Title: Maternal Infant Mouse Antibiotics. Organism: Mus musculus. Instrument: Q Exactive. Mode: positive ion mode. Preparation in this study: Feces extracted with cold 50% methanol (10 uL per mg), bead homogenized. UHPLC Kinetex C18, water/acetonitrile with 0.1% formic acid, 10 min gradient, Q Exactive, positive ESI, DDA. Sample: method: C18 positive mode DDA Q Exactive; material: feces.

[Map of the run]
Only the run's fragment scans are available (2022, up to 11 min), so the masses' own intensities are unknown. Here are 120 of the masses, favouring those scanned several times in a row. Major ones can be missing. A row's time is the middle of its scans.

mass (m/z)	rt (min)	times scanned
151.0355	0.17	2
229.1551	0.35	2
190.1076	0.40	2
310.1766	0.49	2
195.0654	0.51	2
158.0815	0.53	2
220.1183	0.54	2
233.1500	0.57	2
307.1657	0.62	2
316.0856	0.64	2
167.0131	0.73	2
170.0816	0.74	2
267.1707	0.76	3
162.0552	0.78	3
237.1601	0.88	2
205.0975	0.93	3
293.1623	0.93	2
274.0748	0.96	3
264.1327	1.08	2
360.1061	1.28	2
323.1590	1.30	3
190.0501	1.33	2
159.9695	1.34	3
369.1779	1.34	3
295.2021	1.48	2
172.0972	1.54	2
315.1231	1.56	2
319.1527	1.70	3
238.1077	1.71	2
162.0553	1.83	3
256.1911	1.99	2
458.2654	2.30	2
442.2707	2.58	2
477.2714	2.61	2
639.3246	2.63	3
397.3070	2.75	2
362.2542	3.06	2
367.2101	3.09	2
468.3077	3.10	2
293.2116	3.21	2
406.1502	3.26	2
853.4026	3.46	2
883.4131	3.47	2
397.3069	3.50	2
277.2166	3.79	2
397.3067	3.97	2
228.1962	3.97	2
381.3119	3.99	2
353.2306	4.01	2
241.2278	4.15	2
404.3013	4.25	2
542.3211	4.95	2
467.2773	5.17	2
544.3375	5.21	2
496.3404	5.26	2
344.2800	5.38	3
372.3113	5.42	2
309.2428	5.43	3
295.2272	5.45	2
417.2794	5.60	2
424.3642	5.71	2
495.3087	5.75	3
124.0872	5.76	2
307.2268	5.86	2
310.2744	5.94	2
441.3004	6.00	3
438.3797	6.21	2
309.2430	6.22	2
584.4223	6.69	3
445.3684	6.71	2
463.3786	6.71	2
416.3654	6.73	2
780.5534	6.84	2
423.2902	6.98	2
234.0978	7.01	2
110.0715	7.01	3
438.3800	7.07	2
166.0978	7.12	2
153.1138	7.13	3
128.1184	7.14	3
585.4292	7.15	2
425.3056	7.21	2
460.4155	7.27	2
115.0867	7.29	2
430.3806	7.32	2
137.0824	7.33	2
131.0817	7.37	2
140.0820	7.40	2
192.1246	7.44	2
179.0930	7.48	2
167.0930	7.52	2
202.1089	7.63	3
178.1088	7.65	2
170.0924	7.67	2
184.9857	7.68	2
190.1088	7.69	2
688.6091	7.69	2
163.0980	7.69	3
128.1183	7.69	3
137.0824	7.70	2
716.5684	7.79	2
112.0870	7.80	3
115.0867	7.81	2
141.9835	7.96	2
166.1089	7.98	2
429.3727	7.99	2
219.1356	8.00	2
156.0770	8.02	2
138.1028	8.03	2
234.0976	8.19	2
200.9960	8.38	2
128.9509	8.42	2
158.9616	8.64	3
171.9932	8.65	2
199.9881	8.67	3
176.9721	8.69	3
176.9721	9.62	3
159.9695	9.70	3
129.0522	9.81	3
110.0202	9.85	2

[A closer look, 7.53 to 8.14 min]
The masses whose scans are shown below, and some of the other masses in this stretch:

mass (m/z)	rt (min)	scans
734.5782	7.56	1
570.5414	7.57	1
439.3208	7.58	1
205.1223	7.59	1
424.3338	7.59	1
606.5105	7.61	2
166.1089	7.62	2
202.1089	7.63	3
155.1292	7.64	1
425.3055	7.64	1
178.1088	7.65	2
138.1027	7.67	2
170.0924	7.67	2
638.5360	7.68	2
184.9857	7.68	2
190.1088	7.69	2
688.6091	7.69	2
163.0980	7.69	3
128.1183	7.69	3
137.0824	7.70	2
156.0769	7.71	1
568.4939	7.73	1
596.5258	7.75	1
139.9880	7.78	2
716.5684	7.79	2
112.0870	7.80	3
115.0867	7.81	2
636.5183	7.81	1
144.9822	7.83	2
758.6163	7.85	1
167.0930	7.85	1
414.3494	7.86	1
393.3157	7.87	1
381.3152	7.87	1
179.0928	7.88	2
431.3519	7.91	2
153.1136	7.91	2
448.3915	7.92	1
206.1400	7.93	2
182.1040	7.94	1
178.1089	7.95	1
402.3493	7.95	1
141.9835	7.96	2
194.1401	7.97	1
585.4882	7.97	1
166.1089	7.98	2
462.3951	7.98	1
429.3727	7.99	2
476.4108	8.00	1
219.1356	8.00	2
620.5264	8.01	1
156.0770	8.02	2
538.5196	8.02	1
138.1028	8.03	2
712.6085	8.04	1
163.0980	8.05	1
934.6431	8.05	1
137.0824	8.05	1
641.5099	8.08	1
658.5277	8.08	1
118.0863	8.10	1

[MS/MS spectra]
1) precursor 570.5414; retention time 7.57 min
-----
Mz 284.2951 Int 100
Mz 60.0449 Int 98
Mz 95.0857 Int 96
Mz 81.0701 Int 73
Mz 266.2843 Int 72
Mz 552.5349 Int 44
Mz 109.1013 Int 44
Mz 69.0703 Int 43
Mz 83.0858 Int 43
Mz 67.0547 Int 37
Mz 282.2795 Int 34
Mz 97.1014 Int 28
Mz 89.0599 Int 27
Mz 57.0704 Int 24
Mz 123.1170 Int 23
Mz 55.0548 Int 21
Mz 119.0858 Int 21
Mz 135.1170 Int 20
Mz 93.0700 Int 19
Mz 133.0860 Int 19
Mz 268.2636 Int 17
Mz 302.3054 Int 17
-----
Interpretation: Fragments with one fitting formula: 135.1170 C10H15+, 133.0860 C6H13O3+, 123.1170 C9H15+, 119.0858 C9H11+, 109.1013 C8H13+, 97.1014 C7H13+, 95.0857 C7H11+, 93.0700 C7H9+, 89.0599 C4H9O2+, 83.0858 C6H11+, 81.0701 C6H9+, 69.0703 C5H9+, 67.0547 C5H7+, 60.0449 C2H6NO+, 57.0704 C4H9+, 55.0548 C4H7+. Often a marker: 133.0860 (polyethylene glycol unit), 89.0599 (polyethylene glycol unit); isomers are possible.

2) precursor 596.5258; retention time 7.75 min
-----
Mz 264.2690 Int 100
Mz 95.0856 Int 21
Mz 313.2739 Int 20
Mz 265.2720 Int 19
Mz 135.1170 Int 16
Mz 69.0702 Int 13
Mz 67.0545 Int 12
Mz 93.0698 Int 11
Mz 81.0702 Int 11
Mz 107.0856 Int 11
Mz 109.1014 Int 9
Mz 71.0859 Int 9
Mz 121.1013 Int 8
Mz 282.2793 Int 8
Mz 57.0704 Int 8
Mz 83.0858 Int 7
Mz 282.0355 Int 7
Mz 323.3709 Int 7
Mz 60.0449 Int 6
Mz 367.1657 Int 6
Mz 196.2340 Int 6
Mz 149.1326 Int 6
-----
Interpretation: C36H70NO5+; most likely C36H69NO5 as [M+H]+. No structure assigned. Confidence 0.93.
Structure candidates for C36H69NO5 [M+H]+, most likely first:
- 0.08 CCCCCCCCCCCCCC=CC(O)C(CO)NC(=O)CCCCCCCCCCCCCCCOC(C)=O
- 0.04 CCCCCCCCCCCCCC=CC(O)C(COC(C)=O)NC(=O)C(O)CCCCCCCCCCCCCC (in silico)
- 0.88 none of these
Peak formulas, by exact mass:
- 57.0704 C4H9+
- 60.0449 C2H6NO+
- 67.0545 C5H7+
- 69.0702 C5H9+
- 71.0859 C5H11+
- 81.0702 C6H9+
- 83.0858 C6H11+
- 93.0698 C7H9+
- 95.0856 C7H11+
- 107.0856 C8H11+
- 109.1014 C8H13+
- 135.1170 C10H15+
- 149.1326 C11H17+
- 264.2690 C18H34N+
- 282.2793 C18H36NO+
- 313.2739 C19H37O3+

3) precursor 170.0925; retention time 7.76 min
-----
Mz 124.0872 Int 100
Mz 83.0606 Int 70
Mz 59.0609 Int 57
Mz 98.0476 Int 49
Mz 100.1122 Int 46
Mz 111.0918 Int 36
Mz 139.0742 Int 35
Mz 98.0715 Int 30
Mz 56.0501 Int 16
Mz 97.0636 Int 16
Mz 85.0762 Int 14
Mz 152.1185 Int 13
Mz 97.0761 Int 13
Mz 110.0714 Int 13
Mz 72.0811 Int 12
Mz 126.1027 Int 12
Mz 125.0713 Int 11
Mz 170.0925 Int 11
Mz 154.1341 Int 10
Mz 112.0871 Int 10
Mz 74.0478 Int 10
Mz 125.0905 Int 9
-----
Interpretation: C7H12N3O2+; most likely C7H11N3O2 as [M+H]+. No structure assigned. Confidence 0.76.
Peak formulas, by exact mass:
- 56.0501 C3H6N+ loss of C4H6N2O2
- 59.0609 C2H7N2+ loss of C5H5NO2
- 72.0811 C4H10N+ loss of C3H2N2O2
- 83.0606 C4H7N2+ loss of C3H5NO2
- 85.0762 C4H9N2+ loss of C3H3NO2
- 97.0761 C5H9N2+ loss of C2H3NO2
- 98.0715 C4H8N3+ loss of C3H4O2
- 110.0714 C5H8N3+ loss of C2H4O2
- 111.0918 C6H11N2+ loss of CHNO2
- 112.0871 C5H10N3+ loss of C2H2O2
- 124.0872 C6H10N3+ loss of CH2O2
- 125.0713 C6H9N2O+ loss of CH3NO
- 126.1027 C6H12N3+ loss of CO2
- 139.0742 C6H9N3O+•
- 170.0925 C7H12N3O2+ (precursor)

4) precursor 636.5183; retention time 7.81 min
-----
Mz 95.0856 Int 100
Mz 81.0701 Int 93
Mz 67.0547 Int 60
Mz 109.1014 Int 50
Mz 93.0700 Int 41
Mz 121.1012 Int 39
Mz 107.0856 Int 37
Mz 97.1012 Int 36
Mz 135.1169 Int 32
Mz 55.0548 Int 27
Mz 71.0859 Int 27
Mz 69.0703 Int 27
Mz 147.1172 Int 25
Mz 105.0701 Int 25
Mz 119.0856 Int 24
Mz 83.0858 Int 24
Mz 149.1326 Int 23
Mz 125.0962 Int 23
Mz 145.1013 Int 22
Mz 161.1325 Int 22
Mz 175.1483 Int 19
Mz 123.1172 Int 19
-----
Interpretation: C38H70NO6+; most likely C38H66O6 as [M+NH4]+. No structure assigned. Confidence 0.84.
Peak formulas, by exact mass:
- 55.0548 C4H7+
- 67.0547 C5H7+
- 69.0703 C5H9+
- 71.0859 C5H11+
- 81.0701 C6H9+
- 83.0858 C6H11+
- 93.0700 C7H9+
- 95.0856 C7H11+
- 97.1012 C7H13+
- 105.0701 C8H9+
- 107.0856 C8H11+
- 109.1014 C8H13+
- 119.0856 C9H11+
- 123.1172 C9H15+
- 125.0962 C8H13O+
- 135.1169 C10H15+
- 145.1013 C11H13+
- 147.1172 C11H15+
- 149.1326 C11H17+
- 161.1325 C12H17+
- 175.1483 C13H19+

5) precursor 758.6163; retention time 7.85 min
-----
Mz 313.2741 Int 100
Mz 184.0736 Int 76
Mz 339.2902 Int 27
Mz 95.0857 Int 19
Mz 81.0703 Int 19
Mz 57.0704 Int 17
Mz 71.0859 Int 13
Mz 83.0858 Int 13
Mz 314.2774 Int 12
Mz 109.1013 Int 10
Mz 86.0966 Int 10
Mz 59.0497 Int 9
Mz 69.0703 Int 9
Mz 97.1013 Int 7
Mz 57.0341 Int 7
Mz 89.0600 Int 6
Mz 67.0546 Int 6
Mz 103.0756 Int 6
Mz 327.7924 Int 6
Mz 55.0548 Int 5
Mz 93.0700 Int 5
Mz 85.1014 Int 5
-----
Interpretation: Fragments with one fitting formula: 109.1013 C8H13+, 103.0756 C5H11O2+, 97.1013 C7H13+, 95.0857 C7H11+, 93.0700 C7H9+, 89.0600 C4H9O2+, 86.0966 C5H12N+, 83.0858 C6H11+, 81.0703 C6H9+, 71.0859 C5H11+, 69.0703 C5H9+, 67.0546 C5H7+, 59.0497 C3H7O+, 57.0704 C4H9+, 55.0548 C4H7+.

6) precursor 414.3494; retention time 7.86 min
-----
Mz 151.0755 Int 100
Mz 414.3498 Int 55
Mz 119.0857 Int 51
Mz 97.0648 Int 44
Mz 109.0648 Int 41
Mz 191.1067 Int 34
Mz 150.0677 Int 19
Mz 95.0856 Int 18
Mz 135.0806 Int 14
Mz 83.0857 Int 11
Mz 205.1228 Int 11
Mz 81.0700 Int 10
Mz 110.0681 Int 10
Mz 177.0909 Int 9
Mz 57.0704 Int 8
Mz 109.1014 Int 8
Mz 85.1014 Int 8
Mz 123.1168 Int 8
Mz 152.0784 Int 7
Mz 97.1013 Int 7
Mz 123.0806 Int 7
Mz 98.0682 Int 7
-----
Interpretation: Fragments with one fitting formula: 151.0755 C9H11O2+, 135.0806 C9H11O+, 123.1168 C9H15+, 123.0806 C8H11O+, 119.0857 C9H11+, 109.1014 C8H13+, 109.0648 C7H9O+, 97.1013 C7H13+, 97.0648 C6H9O+, 95.0856 C7H11+, 85.1014 C6H13+, 83.0857 C6H11+, 81.0700 C6H9+, 57.0704 C4H9+.

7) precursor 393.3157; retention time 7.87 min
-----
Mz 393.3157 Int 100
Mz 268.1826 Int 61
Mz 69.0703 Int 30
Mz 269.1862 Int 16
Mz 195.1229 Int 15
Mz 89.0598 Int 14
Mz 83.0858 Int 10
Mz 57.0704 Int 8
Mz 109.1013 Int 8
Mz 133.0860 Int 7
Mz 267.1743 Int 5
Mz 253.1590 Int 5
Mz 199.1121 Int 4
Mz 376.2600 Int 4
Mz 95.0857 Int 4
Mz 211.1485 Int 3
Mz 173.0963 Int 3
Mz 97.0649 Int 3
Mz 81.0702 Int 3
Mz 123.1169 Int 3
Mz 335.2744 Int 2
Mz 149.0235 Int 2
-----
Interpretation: [M+H]+ of C28H40O; best candidate, uncertain: Ergosta-4,6,8(14),22-tetraen-3-one, CC(C)C(C)C=CC(C)C1CCC2=C3C=CC4=CC(=O)CCC4(C)C3CCC21C. Confidence 0.65.
Structure candidates for C28H40O [M+H]+, most likely first:
- 0.65 Ergosta-4,6,8(14),22-tetraen-3-one, CC(C)C(C)C=CC(C)C1CCC2=C3C=CC4=CC(=O)CCC4(C)C3CCC21C
- 0.35 none of these
Peak formulas, by exact mass:
- 57.0704 C4H9+
- 69.0703 C5H9+
- 81.0702 C6H9+
- 83.0858 C6H11+
- 95.0857 C7H11+
- 97.0649 C6H9O+
- 109.1013 C8H13+
- 123.1169 C9H15+
- 173.0963 C12H13O+
- 199.1121 C14H15O+ loss of C14H26
- 211.1485 C16H19+ loss of C12H22O
- 253.1590 C18H21O+ loss of C10H20
- 267.1743 C19H23O+ loss of C9H18
- 268.1826 C19H24O+•
- 393.3157 C28H41O+ (precursor)

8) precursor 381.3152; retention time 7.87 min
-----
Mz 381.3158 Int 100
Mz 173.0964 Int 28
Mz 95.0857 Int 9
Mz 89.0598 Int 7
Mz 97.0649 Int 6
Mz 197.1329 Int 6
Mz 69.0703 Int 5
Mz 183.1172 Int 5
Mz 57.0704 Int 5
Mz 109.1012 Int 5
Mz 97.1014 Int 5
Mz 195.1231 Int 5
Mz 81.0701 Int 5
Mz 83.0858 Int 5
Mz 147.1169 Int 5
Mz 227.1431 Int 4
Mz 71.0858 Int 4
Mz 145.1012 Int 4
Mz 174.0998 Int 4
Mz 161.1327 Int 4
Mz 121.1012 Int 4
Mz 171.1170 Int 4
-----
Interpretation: Ion formula probably C27H41O+. Confidence 0.68.
Structure candidates, most likely first:
- 0.25 Calcitriol, C=C1C(=CC=C2CCCC3(C)C2CCC3C(C)CCCC(C)(C)O)CC(O)CC1O as [M+H-2H2O]+
- 0.10 Secalciferol, C=C1CCC(O)CC1=CC=C1CCCC2(C)C1CCC2C(C)CCC(O)C(C)(C)O as [M+H-2H2O]+
- 0.08 CC(C)CCCC(C)C1CCC2C3CCC4=CC(=O)C=CC4(C)C3=CCC12C as [M+H]+
- 0.05 Tacalcitol, C=C1C(=CC=C2CCCC3(C)C2CCC3C(C)CCC(O)C(C)C)CC(O)CC1O as [M+H-2H2O]+
- 0.03 1alpha,25-Dihydroxy-previtamin D3, CC1=C(C=CC2=CCCC3(C)C2CCC3C(C)CCCC(C)(C)O)CC(O)CC1O as [M+H-2H2O]+
- 0.49 none of these
Peak formulas, by exact mass:
- 57.0704 C4H9+
- 69.0703 C5H9+
- 71.0858 C5H11+
- 81.0701 C6H9+
- 83.0858 C6H11+
- 95.0857 C7H11+
- 97.0649 C6H9O+
- 97.1014 C7H13+
- 109.1012 C8H13+
- 145.1012 C11H13+
- 147.1169 C11H15+
- 161.1327 C12H17+
- 171.1170 C13H15+
- 173.0964 C12H13O+
- 183.1172 C14H15+ loss of C13H26O
- 197.1329 C15H17+ loss of C12H24O
- 227.1431 C16H19O+ loss of C11H22
- 381.3158 C27H41O+ (precursor)

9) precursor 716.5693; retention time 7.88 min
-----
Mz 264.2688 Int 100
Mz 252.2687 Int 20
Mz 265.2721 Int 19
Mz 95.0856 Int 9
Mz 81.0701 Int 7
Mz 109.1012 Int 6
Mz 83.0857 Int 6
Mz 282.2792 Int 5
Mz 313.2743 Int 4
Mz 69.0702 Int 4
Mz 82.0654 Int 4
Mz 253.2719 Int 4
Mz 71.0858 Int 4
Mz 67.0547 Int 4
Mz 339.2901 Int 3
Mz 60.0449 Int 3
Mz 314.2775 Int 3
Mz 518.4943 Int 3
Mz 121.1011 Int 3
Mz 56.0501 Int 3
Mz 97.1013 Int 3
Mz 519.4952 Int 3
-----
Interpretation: Probably HexCer 34:1;O3, C40H77NO9, as [M+H]+. Confidence 0.71.
Peak formulas, by exact mass:
- 69.0702 C5H9+
- 81.0701 C6H9+
- 83.0857 C6H11+
- 95.0856 C7H11+
- 109.1012 C8H13+
- 252.2687 C17H34N+
- 264.2688 C18H34N+
- 282.2792 C18H36NO+
- 313.2743 C19H37O3+

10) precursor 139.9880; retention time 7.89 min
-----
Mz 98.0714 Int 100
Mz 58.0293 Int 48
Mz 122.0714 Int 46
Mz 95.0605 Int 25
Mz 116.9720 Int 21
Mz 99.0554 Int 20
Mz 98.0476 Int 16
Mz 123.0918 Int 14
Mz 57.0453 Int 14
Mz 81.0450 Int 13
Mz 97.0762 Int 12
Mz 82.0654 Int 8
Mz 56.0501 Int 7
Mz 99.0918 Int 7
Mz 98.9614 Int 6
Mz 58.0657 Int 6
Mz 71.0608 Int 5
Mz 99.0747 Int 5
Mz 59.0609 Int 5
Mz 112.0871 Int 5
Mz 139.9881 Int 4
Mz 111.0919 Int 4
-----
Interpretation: Not annotated.

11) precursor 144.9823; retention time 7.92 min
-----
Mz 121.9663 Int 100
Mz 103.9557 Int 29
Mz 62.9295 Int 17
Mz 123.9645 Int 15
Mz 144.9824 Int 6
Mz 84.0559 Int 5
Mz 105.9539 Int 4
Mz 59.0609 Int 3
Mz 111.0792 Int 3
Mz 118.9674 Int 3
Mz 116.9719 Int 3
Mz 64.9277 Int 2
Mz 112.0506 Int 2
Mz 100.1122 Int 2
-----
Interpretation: Likely inorganic or metal-containing ion. Confidence 0.80.

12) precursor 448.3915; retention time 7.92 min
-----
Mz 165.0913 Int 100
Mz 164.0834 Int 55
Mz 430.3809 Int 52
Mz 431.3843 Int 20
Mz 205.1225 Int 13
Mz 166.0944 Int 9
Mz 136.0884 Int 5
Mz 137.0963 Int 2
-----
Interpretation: Ranked ion formulas (unconfirmed): C25H55NO3P+, score 0.13; C27H50N3O2+, score 0.11. Losses from the precursor: H2O to 430.3809. Fragments with one fitting formula: 165.0913 C10H13O2+.

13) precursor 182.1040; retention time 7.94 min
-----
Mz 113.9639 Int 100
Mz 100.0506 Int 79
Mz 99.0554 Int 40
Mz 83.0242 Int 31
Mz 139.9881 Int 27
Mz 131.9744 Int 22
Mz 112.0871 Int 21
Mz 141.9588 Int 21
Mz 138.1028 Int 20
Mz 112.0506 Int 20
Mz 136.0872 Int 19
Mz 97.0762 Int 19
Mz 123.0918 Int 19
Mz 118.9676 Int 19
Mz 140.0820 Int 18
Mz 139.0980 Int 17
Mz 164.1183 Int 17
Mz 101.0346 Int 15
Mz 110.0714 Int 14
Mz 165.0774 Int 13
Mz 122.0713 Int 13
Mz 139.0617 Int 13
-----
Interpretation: Ion formula probably C7H12N5O+. Confidence 0.59.
Peak formulas, by exact mass:
- 83.0242 C3H3N2O+ loss of C4H9N3
- 97.0762 C5H9N2+ loss of C2H3N3O
- 99.0554 C4H7N2O+ loss of C3H5N3
- 100.0506 C3H6N3O+ loss of C4H6N2
- 110.0714 C5H8N3+ loss of C2H4N2O
- 112.0506 C4H6N3O+ loss of C3H6N2
- 112.0871 C5H10N3+ loss of C2H2N2O
- 122.0713 C6H8N3+ loss of CH4N2O
- 139.0617 C5H7N4O+ loss of C2H5N
- 139.0980 C6H11N4+ loss of HNCO
- 140.0820 C6H10N3O+ loss of CH2N2
- 165.0774 C7H9N4O+ loss of NH3

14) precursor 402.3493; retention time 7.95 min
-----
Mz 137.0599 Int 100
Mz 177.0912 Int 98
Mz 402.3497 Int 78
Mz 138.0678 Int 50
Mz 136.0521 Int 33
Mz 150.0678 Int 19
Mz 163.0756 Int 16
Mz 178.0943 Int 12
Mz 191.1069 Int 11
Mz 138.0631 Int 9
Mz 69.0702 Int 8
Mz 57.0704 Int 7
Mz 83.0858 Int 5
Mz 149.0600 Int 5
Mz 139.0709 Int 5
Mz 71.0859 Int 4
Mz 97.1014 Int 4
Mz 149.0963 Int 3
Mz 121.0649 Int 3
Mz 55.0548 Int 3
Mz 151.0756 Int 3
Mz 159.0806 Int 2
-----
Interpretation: Fragments with one fitting formula: 137.0599 C8H9O2+, 83.0858 C6H11+, 69.0702 C5H9+, 57.0704 C4H9+.

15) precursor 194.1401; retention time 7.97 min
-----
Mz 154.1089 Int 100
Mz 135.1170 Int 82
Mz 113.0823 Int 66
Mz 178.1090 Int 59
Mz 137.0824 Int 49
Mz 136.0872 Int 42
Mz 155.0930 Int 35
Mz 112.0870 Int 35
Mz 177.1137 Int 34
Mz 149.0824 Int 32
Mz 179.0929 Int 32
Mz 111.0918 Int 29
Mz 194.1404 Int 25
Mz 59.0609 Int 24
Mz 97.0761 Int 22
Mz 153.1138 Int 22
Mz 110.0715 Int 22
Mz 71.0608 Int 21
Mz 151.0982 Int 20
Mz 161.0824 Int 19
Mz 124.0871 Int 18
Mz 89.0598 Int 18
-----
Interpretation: Ion formula probably C9H16N5+. Confidence 0.57.
Peak formulas, by exact mass:
- 59.0609 C2H7N2+ loss of C7H9N3
- 71.0608 C3H7N2+ loss of C6H9N3
- 97.0761 C5H9N2+ loss of C4H7N3
- 110.0715 C5H8N3+ loss of C4H8N2
- 111.0918 C6H11N2+ loss of C3H5N3
- 112.0870 C5H10N3+ loss of C4H6N2
- 113.0823 C4H9N4+ loss of C5H7N
- 124.0871 C6H10N3+ loss of C3H6N2
- 136.0872 C7H10N3+ loss of C2H6N2
- 137.0824 C6H9N4+ loss of C3H7N
- 149.0824 C7H9N4+ loss of C2H7N
- 151.0982 C7H11N4+ loss of C2H5N
- 153.1138 C7H13N4+ loss of C2H3N
- 154.1089 C6H12N5+ loss of C3H4
- 178.1090 C8H12N5+ loss of CH4
- 194.1404 C9H16N5+ (precursor)

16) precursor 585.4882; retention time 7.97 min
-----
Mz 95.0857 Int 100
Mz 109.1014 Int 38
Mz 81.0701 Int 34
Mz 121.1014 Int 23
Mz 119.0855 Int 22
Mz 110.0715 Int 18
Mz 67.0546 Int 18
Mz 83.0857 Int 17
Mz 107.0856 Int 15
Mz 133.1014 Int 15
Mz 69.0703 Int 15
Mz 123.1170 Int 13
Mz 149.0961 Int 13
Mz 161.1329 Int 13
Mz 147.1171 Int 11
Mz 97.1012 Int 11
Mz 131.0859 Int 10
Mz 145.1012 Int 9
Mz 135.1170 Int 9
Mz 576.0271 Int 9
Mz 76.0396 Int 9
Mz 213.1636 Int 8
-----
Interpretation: Ion formula probably C38H65O4+. Confidence 0.86.
Peak formulas, by exact mass:
- 67.0546 C5H7+
- 69.0703 C5H9+
- 81.0701 C6H9+
- 83.0857 C6H11+
- 95.0857 C7H11+
- 97.1012 C7H13+
- 107.0856 C8H11+
- 109.1014 C8H13+
- 119.0855 C9H11+
- 123.1170 C9H15+
- 131.0859 C10H11+
- 133.1014 C10H13+
- 135.1170 C10H15+
- 145.1012 C11H13+
- 147.1171 C11H15+
- 149.0961 C10H13O+
- 161.1329 C12H17+
- 213.1636 C16H21+

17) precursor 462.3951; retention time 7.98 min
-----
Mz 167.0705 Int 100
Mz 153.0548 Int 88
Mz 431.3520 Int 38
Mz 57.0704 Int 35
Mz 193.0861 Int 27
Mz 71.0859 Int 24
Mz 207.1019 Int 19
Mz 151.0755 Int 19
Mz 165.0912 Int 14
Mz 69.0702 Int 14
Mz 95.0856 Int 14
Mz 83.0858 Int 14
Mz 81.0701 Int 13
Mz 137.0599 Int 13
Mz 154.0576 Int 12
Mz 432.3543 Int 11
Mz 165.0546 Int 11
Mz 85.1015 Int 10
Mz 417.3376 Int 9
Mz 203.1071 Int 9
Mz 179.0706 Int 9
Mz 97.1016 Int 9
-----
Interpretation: Ion formula probably C29H52NO3+. Confidence 0.75.
Peak formulas, by exact mass:
- 57.0704 C4H9+
- 69.0702 C5H9+
- 71.0859 C5H11+
- 81.0701 C6H9+
- 83.0858 C6H11+
- 85.1015 C6H13+
- 95.0856 C7H11+
- 97.1016 C7H13+
- 137.0599 C8H9O2+
- 151.0755 C9H11O2+
- 153.0548 C8H9O3+
- 165.0546 C9H9O3+
- 165.0912 C10H13O2+
- 167.0705 C9H11O3+
- 179.0706 C10H11O3+
- 193.0861 C11H13O3+
- 203.1071 C13H15O2+
- 207.1019 C12H15O3+
- 417.3376 C27H45O3+ loss of C2H7N
- 431.3520 C28H47O3+ loss of CH5N

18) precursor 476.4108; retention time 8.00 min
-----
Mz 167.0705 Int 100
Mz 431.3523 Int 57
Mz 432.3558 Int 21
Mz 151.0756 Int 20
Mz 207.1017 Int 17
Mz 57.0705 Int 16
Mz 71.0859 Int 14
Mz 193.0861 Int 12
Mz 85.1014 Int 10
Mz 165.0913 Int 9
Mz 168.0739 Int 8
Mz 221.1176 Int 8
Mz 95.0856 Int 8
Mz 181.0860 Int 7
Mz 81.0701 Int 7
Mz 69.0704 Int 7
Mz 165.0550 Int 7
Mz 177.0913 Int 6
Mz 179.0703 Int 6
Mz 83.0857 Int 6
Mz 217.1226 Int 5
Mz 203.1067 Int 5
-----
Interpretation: Ion formula probably C30H54NO3+. This spectrum alone may not be enough to confirm it. Confidence 0.76.
Peak formulas, by exact mass:
- 57.0705 C4H9+
- 69.0704 C5H9+
- 71.0859 C5H11+
- 81.0701 C6H9+
- 83.0857 C6H11+
- 85.1014 C6H13+
- 95.0856 C7H11+
- 151.0756 C9H11O2+
- 165.0550 C9H9O3+
- 165.0913 C10H13O2+
- 167.0705 C9H11O3+
- 177.0913 C11H13O2+
- 179.0703 C10H11O3+
- 181.0860 C10H13O3+
- 193.0861 C11H13O3+
- 203.1067 C13H15O2+
- 207.1017 C12H15O3+
- 217.1226 C14H17O2+
- 221.1176 C13H17O3+
- 431.3523 C28H47O3+ loss of C2H7N

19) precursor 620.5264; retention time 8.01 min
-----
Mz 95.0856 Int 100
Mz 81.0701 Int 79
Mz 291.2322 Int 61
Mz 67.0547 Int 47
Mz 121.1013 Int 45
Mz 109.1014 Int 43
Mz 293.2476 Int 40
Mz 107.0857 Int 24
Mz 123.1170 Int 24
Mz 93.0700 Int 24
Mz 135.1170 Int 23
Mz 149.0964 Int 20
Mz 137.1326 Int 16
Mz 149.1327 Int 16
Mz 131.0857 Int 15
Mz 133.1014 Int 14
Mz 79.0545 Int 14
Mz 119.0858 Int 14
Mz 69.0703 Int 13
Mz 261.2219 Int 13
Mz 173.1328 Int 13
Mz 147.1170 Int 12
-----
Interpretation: Ion formula probably C38H70NO5+.
Peak formulas, by exact mass:
- 67.0547 C5H7+
- 69.0703 C5H9+
- 79.0545 C6H7+
- 81.0701 C6H9+
- 93.0700 C7H9+
- 95.0856 C7H11+
- 107.0857 C8H11+
- 109.1014 C8H13+
- 119.0858 C9H11+
- 123.1170 C9H15+
- 131.0857 C10H11+
- 133.1014 C10H13+
- 135.1170 C10H15+
- 137.1326 C10H17+
- 147.1170 C11H15+
- 149.0964 C10H13O+
- 149.1327 C11H17+
- 173.1328 C13H17+
- 261.2219 C18H29O+
- 291.2322 C19H31O2+
- 293.2476 C19H33O2+

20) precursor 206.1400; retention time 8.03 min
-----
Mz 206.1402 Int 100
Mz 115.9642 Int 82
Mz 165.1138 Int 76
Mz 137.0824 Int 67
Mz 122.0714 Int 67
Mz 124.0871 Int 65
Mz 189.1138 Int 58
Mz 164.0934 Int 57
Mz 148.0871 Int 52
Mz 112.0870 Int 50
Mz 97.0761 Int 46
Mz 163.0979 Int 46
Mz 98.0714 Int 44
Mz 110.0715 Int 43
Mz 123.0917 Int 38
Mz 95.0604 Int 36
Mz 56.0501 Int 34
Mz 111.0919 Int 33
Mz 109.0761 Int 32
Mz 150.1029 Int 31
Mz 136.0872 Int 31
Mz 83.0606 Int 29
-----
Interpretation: Ion formula probably C10H16N5+. Confidence 0.68.
Peak formulas, by exact mass:
- 56.0501 C3H6N+ loss of C7H10N4
- 83.0606 C4H7N2+ loss of C6H9N3
- 95.0604 C5H7N2+ loss of C5H9N3
- 97.0761 C5H9N2+ loss of C5H7N3
- 98.0714 C4H8N3+ loss of C6H8N2
- 109.0761 C6H9N2+ loss of C4H7N3
- 110.0715 C5H8N3+ loss of C5H8N2
- 111.0919 C6H11N2+ loss of C4H5N3
- 112.0870 C5H10N3+ loss of C5H6N2
- 122.0714 C6H8N3+ loss of C4H8N2
- 123.0917 C7H11N2+ loss of C3H5N3
- 124.0871 C6H10N3+ loss of C4H6N2
- 136.0872 C7H10N3+ loss of C3H6N2
- 137.0824 C6H9N4+ loss of C4H7N
- 148.0871 C8H10N3+ loss of C2H6N2
- 150.1029 C8H12N3+ loss of C2H4N2
- 163.0979 C8H11N4+ loss of C2H5N
- 164.0934 C7H10N5+ loss of C3H6
- 165.1138 C8H13N4+ loss of C2H3N
- 189.1138 C10H13N4+ loss of NH3
- 206.1402 C10H16N5+ (precursor)

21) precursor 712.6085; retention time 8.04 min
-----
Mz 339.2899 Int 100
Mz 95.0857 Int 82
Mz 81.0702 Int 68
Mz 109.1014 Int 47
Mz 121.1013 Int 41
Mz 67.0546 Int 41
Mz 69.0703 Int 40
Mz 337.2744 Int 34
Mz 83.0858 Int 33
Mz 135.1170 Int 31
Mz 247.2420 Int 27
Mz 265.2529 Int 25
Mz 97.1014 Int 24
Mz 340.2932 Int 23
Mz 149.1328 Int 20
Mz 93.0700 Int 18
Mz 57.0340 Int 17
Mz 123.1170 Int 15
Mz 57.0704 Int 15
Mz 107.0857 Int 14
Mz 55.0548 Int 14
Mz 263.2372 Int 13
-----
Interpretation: C42H82NO7+; most likely C42H78O7 as [M+NH4]+. No structure assigned. Confidence 0.76.
Structure candidates for C42H78O7 [M+NH4]+, most likely first:
- 0.07 CCCCCCCCC=CCCCCCCCC(=O)OCC(CO)OC(CO)COC(=O)CCCCCCCC=CCCCCCCCC
- 0.06 CCCCCCCCC=CCCCCCCCC(=O)OCC(O)COCC(O)COC(=O)CCCCCCCC=CCCCCCCCC
- 0.87 none of these
Peak formulas, by exact mass:
- 55.0548 C4H7+
- 57.0340 C3H5O+
- 57.0704 C4H9+
- 67.0546 C5H7+
- 69.0703 C5H9+
- 81.0702 C6H9+
- 83.0858 C6H11+
- 93.0700 C7H9+
- 95.0857 C7H11+
- 97.1014 C7H13+
- 107.0857 C8H11+
- 109.1014 C8H13+
- 123.1170 C9H15+
- 135.1170 C10H15+
- 149.1328 C11H17+
- 247.2420 C18H31+
- 263.2372 C18H31O+
- 265.2529 C18H33O+
- 337.2744 C21H37O3+
- 339.2899 C21H39O3+

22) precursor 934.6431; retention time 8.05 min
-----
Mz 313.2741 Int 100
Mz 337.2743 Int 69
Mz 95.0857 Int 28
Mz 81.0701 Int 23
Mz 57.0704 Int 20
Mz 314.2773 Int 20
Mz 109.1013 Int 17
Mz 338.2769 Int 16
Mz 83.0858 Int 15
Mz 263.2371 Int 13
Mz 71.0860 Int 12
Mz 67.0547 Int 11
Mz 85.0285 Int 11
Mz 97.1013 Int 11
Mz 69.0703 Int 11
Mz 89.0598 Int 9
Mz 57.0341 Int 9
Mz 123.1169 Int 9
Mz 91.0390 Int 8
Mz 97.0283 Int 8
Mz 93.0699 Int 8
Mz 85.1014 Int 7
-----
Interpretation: Fragments with one fitting formula: 123.1169 C9H15+, 109.1013 C8H13+, 97.1013 C7H13+, 97.0283 C5H5O2+, 95.0857 C7H11+, 93.0699 C7H9+, 91.0390 C3H7O3+, 89.0598 C4H9O2+, 85.1014 C6H13+, 85.0285 C4H5O2+, 83.0858 C6H11+, 81.0701 C6H9+, 71.0860 C5H11+, 69.0703 C5H9+, 67.0547 C5H7+, 57.0704 C4H9+, 57.0341 C3H5O+.

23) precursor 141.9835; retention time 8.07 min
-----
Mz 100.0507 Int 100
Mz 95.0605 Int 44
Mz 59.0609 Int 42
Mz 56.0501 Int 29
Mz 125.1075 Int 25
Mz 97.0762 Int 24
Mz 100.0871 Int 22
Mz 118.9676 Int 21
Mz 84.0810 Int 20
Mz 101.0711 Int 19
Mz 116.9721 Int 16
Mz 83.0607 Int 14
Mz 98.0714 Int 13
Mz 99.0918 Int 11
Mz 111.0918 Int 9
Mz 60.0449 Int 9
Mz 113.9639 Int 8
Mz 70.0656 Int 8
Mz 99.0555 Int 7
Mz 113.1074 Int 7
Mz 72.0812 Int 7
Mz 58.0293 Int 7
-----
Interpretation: No annotation.

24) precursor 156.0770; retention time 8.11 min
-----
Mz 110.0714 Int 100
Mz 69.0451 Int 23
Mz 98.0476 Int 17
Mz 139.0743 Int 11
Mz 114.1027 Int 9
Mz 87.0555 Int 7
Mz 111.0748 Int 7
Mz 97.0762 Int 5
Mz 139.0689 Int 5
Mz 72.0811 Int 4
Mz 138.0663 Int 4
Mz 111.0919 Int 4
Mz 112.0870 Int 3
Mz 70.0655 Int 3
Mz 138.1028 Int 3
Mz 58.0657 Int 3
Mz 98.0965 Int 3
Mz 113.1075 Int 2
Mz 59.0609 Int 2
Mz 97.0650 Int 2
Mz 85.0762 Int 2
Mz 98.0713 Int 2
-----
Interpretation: Likely histidine, NC(Cc1c[nH]cn1)C(=O)O (C6H9N3O2, [M+H]+). Confidence 0.77.
Structure candidates for C6H9N3O2 [M+H]+, most likely first:
- 0.77 histidine, NC(Cc1c[nH]cn1)C(=O)O
- 0.23 none of these
Peak formulas, by exact mass:
- 69.0451 C3H5N2+ loss of C3H5NO2
- 72.0811 C4H10N+ loss of C2N2O2
- 87.0555 C3H7N2O+ loss of C3H3NO
- 97.0762 C5H9N2+ loss of CHNO2
- 110.0714 C5H8N3+ histidine immonium
- 138.0663 C6H8N3O+ loss of H2O
- 139.0743 C6H9N3O+•

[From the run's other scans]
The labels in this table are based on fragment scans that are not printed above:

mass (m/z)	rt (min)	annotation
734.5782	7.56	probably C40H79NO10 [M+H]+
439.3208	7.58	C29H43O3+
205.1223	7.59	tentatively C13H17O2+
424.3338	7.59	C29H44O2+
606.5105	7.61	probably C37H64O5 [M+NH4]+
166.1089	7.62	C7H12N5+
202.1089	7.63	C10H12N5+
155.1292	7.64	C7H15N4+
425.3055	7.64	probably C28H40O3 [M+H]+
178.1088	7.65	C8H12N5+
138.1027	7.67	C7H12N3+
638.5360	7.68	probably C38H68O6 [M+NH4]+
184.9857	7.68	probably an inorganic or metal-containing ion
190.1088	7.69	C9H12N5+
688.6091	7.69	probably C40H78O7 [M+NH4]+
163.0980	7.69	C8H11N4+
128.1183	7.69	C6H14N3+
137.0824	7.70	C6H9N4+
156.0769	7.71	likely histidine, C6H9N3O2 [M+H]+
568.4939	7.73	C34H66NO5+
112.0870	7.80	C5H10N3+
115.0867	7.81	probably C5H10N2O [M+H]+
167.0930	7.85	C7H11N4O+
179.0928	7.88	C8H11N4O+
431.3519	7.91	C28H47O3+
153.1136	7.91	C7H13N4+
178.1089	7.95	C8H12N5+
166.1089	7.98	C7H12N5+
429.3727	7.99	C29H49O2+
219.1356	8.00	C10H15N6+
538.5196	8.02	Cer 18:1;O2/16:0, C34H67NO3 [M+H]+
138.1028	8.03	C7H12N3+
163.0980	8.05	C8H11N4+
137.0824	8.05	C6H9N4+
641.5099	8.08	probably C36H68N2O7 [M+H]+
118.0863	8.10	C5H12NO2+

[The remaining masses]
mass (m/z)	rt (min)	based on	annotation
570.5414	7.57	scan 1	unassigned
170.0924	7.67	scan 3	probably C7H11N3O2 [M+H]+
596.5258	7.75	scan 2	probably C36H69NO5 [M+H]+
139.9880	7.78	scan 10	unassigned
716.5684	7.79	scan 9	likely HexCer 34:1;O3, C40H77NO9 [M+H]+
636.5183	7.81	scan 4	probably C38H66O6 [M+NH4]+
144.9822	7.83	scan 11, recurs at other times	probably an inorganic or metal-containing ion (perhaps background, or a peak's tail)
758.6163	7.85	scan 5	unassigned
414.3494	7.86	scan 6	unassigned
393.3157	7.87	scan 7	tentatively Ergosta-4,6,8(14),22-tetraen-3-one, C28H40O [M+H]+
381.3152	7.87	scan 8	tentatively C27H41O+
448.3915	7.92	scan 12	unassigned
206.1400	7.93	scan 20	tentatively C10H16N5+
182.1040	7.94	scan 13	tentatively C7H12N5O+
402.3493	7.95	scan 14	unassigned
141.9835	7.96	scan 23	unassigned
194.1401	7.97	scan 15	tentatively C9H16N5+
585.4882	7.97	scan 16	tentatively C38H65O4+
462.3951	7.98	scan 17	tentatively C29H52NO3+
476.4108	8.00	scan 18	tentatively C30H54NO3+
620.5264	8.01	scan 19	tentatively C38H70NO5+
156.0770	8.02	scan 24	likely histidine, C6H9N3O2 [M+H]+
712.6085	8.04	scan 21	probably C42H78O7 [M+NH4]+
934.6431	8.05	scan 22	unassigned
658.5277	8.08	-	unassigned